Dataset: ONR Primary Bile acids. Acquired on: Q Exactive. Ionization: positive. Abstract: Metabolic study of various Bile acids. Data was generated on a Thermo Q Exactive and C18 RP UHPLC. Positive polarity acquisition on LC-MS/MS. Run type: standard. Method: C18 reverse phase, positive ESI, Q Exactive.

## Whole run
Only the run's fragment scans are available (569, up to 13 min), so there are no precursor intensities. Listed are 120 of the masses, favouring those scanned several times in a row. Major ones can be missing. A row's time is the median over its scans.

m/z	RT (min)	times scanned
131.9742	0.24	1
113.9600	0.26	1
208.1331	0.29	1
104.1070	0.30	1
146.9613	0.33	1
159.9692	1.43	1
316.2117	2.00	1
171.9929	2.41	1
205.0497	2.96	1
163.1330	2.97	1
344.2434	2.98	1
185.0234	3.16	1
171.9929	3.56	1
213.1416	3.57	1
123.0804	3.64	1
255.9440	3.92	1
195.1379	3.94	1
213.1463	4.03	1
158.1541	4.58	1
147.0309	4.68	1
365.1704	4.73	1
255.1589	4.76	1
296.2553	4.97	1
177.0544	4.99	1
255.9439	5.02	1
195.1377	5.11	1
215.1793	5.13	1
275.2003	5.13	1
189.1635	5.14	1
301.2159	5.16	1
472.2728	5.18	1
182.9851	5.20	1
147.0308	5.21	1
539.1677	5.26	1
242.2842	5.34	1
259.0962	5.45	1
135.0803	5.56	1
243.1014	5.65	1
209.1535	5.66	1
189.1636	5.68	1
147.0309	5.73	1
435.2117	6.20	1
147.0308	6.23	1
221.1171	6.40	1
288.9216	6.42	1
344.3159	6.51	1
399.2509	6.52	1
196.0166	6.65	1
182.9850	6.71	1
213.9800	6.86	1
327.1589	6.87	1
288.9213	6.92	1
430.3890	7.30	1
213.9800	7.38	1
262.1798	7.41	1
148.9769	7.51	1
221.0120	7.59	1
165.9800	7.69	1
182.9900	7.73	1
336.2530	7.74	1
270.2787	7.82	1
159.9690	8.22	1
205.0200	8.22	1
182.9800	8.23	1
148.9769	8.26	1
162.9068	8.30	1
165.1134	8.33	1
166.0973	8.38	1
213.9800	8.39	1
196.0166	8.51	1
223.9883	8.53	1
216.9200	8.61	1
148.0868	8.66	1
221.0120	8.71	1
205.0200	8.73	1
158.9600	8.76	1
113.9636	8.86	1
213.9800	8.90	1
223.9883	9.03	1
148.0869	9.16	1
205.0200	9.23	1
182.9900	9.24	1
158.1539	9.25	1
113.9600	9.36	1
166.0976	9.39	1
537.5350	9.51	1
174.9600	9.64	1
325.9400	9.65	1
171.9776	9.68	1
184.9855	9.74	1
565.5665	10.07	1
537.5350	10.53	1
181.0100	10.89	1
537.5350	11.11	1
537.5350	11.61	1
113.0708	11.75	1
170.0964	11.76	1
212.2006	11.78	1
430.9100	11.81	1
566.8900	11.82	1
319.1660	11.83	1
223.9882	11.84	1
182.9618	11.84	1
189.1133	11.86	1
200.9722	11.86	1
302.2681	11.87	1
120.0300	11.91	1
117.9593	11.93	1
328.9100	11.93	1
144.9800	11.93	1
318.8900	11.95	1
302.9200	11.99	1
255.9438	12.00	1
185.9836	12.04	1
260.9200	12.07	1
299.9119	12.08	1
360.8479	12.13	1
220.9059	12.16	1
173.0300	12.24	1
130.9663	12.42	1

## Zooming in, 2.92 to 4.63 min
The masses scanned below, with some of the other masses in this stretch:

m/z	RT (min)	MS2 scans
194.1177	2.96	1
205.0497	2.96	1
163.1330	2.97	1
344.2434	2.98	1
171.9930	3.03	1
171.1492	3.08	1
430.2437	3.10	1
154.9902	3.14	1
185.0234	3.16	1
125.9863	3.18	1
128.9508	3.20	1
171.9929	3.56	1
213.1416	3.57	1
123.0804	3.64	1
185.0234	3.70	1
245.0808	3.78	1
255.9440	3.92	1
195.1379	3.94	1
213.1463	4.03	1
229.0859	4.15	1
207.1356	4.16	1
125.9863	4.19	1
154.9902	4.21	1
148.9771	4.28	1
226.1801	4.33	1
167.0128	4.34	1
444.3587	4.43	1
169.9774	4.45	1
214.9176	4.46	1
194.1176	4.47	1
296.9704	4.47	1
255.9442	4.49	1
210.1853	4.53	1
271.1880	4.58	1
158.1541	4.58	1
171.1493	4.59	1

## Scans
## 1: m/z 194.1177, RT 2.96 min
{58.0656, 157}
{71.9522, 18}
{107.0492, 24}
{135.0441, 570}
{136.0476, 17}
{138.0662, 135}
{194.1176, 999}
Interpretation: [M]+ of C11H16NO2; best candidate, uncertain: (4-carboxyphenyl)methyl-trimethylazanium, C[N+](C)(C)Cc1ccc(C(=O)O)cc1. Estimated probability 0.57.
Fragment ions:
  194.1176 C11H16NO2+ (precursor)
  135.0441 C8H7O2+
  107.0492 C7H7O+
  58.0656 C3H8N+
Ranked candidates for C11H16NO2 [M]+:
  (4-carboxyphenyl)methyl-trimethylazanium, C[N+](C)(C)Cc1ccc(C(=O)O)cc1 57%
  (3-carboxyphenyl)methyl-trimethylazanium, C[N+](C)(C)Cc1cccc(C(=O)O)c1 6%
  other 37%

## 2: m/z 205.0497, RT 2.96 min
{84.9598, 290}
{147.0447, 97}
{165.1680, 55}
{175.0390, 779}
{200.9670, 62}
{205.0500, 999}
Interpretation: Best ion formula, uncertain: C11H9O4+. Estimated probability 0.81.
Fragment ions:
  205.0500 C11H9O4+ (precursor)
  175.0390 C10H7O3+
  147.0447 C9H7O2+
Ranked candidates for C11H8O4 [M+H]+:
  2-(7-methoxy-1-benzofuran-2-yl)-2-oxoacetaldehyde, COc1cccc2cc(C(=O)C=O)oc12 8%
  2,2-bis(furan-2-yl)propanedial, O=CC(C=O)(c1ccco1)c1ccco1 7%
  3-(1,3-benzodioxol-5-yl)-2H-furan-5-one, O=C1C=C(c2ccc3c(c2)OCO3)CO1 6%
  6-methyl-[1,3]dioxolo[4,5-h]chromen-8-one, Cc1cc(=O)oc2c3c(ccc12)OCO3 5%
  other 74%

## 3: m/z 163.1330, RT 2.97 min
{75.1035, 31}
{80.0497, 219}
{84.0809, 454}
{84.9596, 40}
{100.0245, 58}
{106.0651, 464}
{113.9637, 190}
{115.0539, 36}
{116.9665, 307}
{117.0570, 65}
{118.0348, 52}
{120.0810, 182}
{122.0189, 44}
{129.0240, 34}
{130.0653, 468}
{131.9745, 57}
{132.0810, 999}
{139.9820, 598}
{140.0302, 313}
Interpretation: Unassigned.

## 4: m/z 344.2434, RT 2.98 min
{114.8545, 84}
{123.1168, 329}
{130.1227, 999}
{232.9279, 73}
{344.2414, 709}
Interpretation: C18H34NO5+; most likely C18H33NO5 as [M+H]+. No structure assigned. A better scan would help confirm this. Estimated probability 0.83.
Fragment ions:
  344.2414 C18H34NO5+ (precursor)
  130.1227 C7H16NO+
  123.1168 C9H15+

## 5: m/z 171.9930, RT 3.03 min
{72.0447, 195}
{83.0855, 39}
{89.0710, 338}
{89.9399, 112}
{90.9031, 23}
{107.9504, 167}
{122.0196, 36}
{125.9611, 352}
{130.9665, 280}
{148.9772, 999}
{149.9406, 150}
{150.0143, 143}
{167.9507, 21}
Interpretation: Likely inorganic or metal-containing ion. Estimated probability 0.80.

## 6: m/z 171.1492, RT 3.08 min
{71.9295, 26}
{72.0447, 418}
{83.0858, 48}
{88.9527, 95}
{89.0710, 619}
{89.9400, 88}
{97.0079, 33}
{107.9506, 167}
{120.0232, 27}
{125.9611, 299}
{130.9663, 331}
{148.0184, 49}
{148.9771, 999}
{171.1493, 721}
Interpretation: Best ion formula, uncertain: C9H19N2O+.

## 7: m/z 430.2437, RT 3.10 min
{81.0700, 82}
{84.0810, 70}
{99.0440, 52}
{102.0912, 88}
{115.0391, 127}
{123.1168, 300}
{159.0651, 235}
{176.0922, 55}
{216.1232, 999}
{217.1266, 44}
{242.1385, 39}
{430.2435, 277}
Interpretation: [M+H]+ of C21H35NO8, probably COC(=O)CCC(=O)OCCN1C(C)(C)CC(OC(=O)CCC(=O)OC)CC1(C)C. Estimated probability 0.78.
Fragment ions:
  430.2435 C21H36NO8+ (precursor)
  216.1232 C10H18NO4+
  176.0922 C7H14NO4+
  159.0651 C7H11O4+ (*CCOC(=O)CCC(=O)OC)
  123.1168 C9H15+
  115.0391 C5H7O3+ (*C(=O)CCC(=O)OC)
  102.0912 C5H12NO+
  99.0440 C5H7O2+
  84.0810 C5H10N+ tetrahydropyridinium (piperidine type)
  81.0700 C6H9+
Ranked candidates for C21H35NO8 [M+H]+:
  COC(=O)CCC(=O)OCCN1C(C)(C)CC(OC(=O)CCC(=O)OC)CC1(C)C 78%
  other 22%

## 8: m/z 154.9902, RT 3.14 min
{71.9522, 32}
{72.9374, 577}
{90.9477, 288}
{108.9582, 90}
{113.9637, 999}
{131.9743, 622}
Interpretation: Likely inorganic or metal-containing ion. Estimated probability 0.80.

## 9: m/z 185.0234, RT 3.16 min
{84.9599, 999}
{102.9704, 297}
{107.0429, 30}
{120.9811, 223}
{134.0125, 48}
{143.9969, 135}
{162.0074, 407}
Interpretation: Likely calcium adduct ion: CaC5H9N2O3+. Estimated probability 0.93.

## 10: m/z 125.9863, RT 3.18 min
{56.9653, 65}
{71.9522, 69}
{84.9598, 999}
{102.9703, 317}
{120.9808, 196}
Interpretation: Likely calcium adduct ion: CaC3H4NO2+. Estimated probability 0.65.

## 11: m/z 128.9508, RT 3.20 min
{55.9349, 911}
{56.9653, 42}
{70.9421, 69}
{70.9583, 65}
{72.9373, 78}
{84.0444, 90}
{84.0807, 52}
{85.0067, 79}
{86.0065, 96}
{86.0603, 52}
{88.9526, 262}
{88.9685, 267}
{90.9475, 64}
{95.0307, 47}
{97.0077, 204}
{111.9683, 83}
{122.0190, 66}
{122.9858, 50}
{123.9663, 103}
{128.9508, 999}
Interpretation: Likely inorganic or metal-containing ion. Estimated probability 0.80.

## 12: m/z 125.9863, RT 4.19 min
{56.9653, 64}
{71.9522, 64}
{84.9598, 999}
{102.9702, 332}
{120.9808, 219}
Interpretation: Likely calcium adduct ion: CaC3H4NO2+. Estimated probability 0.65.

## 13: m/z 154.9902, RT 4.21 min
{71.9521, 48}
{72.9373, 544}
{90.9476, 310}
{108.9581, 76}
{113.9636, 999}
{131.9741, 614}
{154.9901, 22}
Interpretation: Likely inorganic or metal-containing ion. Estimated probability 0.80.

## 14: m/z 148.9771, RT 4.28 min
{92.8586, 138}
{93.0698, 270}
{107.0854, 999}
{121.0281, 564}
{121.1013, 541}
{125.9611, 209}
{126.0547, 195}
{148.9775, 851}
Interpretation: Likely inorganic or metal-containing ion. A better scan would help confirm this. Estimated probability 0.77.

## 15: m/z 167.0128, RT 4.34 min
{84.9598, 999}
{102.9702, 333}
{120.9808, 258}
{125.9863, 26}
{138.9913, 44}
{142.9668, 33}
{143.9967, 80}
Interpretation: Likely inorganic or metal-containing ion. Estimated probability 0.80.

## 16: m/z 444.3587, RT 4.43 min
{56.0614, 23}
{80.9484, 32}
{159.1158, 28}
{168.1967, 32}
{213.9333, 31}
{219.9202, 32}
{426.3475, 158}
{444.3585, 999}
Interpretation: Losses from the precursor: H2O to 426.3475. Candidate ion formulas, none certain: C27H46N3O2+, score 0.68. Top candidate: [M+H]+ of C27H45N3O2.

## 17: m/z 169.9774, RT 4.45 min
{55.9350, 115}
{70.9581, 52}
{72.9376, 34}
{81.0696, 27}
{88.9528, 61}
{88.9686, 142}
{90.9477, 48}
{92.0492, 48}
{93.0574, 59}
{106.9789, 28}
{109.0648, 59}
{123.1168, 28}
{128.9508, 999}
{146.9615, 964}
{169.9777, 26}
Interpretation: Likely inorganic or metal-containing ion. Estimated probability 0.80.

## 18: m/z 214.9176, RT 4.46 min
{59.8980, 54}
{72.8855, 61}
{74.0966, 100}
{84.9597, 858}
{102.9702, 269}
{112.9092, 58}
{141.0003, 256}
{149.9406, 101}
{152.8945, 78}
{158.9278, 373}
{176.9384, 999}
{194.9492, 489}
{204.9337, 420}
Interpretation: Likely inorganic or metal-containing ion. Estimated probability 0.80.

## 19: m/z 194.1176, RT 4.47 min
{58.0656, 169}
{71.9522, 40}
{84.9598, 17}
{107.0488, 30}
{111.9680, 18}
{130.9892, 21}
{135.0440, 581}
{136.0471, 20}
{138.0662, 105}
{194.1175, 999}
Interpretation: [M]+ of C11H16NO2; best candidate, uncertain: (4-carboxyphenyl)methyl-trimethylazanium, C[N+](C)(C)Cc1ccc(C(=O)O)cc1. Estimated probability 0.57.
Fragment ions:
  194.1175 C11H16NO2+ (precursor)
  135.0440 C8H7O2+
  107.0488 C7H7O+
  58.0656 C3H8N+
Ranked candidates for C11H16NO2 [M]+:
  (4-carboxyphenyl)methyl-trimethylazanium, C[N+](C)(C)Cc1ccc(C(=O)O)cc1 57%
  (3-carboxyphenyl)methyl-trimethylazanium, C[N+](C)(C)Cc1cccc(C(=O)O)c1 6%
  other 37%

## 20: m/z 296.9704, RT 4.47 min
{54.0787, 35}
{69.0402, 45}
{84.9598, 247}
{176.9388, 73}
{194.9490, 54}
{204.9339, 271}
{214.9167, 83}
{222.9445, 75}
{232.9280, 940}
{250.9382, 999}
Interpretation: Likely inorganic or metal-containing ion. Estimated probability 0.80.

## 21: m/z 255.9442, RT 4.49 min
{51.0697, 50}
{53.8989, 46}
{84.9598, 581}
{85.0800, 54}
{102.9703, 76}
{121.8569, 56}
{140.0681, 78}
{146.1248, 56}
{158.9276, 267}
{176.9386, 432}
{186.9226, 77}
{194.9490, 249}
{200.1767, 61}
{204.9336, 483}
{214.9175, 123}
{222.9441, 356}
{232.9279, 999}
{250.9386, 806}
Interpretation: Likely inorganic or metal-containing ion. Estimated probability 0.80.

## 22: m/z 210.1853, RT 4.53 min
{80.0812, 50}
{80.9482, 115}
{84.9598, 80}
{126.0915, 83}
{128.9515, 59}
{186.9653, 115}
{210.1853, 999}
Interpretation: Best ion formula, uncertain: C13H24NO+. This ion alone may not settle the call.

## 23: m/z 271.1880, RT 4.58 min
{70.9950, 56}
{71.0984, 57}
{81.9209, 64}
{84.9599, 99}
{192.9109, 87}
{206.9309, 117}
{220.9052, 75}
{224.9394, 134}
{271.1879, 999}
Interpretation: Likely inorganic or metal-containing ion. Estimated probability 0.80.

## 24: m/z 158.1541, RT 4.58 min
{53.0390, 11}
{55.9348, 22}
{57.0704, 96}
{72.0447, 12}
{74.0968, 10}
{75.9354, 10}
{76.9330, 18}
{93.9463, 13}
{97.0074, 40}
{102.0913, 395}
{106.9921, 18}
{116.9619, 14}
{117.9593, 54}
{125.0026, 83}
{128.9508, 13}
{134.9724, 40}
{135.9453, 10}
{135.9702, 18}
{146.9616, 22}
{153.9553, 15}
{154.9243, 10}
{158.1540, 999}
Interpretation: C9H20NO+; most likely C9H19NO as [M+H]+. No structure assigned. Estimated probability 0.89.
Fragment ions:
  158.1540 C9H20NO+ (precursor)
  102.0913 C5H12NO+
  57.0704 C4H9+

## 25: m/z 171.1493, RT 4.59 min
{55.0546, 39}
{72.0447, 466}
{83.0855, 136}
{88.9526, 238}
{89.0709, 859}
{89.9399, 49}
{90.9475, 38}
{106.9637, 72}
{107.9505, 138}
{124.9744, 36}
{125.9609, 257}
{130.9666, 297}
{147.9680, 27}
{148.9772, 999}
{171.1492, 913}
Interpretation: Best ion formula, uncertain: C9H19N2O+.

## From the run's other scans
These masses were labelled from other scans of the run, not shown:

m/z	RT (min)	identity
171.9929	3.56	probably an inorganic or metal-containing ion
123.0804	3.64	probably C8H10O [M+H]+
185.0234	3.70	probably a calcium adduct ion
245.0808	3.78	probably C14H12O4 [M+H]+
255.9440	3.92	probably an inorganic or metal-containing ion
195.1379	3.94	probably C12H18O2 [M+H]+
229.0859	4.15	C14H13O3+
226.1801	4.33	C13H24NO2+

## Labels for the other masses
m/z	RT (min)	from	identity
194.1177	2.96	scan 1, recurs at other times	tentatively (4-carboxyphenyl)methyl-trimethylazanium, C11H16NO2 [M]+, usually a lab contaminant (perhaps background, or a peak's tail)
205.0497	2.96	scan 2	tentatively C11H9O4+
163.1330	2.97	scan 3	unknown
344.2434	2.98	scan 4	probably C18H33NO5 [M+H]+
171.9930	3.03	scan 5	probably an inorganic or metal-containing ion
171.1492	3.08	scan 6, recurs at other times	tentatively C9H19N2O+ (perhaps background, or a peak's tail)
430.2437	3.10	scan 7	likely COC(=O)CCC(=O)OCCN1C(C)(C)CC(OC(=O)CCC(=O)OC)CC1(C)C, C21H35NO8 [M+H]+, usually a lab contaminant
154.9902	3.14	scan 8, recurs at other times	probably an inorganic or metal-containing ion (perhaps background, or a peak's tail)
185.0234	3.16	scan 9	probably a calcium adduct ion
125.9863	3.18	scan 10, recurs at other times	probably a calcium adduct ion (perhaps background, or a peak's tail)
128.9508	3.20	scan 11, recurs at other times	probably an inorganic or metal-containing ion (perhaps background, or a peak's tail)
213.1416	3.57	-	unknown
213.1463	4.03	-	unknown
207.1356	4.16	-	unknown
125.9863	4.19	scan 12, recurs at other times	probably a calcium adduct ion (perhaps background, or a peak's tail)
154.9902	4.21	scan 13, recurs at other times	probably an inorganic or metal-containing ion (perhaps background, or a peak's tail)
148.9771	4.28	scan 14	probably an inorganic or metal-containing ion
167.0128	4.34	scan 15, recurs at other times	probably an inorganic or metal-containing ion (perhaps background, or a peak's tail)
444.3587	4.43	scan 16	unknown
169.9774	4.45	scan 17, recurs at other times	probably an inorganic or metal-containing ion (perhaps background, or a peak's tail)
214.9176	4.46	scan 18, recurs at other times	probably an inorganic or metal-containing ion (perhaps background, or a peak's tail)
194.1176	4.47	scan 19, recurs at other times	tentatively (4-carboxyphenyl)methyl-trimethylazanium, C11H16NO2 [M]+, usually a lab contaminant (perhaps background, or a peak's tail)
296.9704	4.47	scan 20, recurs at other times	probably an inorganic or metal-containing ion (perhaps background, or a peak's tail)
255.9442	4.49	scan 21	probably an inorganic or metal-containing ion
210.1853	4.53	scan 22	tentatively C13H24NO+
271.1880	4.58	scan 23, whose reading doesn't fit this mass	unknown
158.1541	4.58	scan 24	probably C9H19NO [M+H]+
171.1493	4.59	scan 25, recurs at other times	tentatively C9H19N2O+ (perhaps background, or a peak's tail)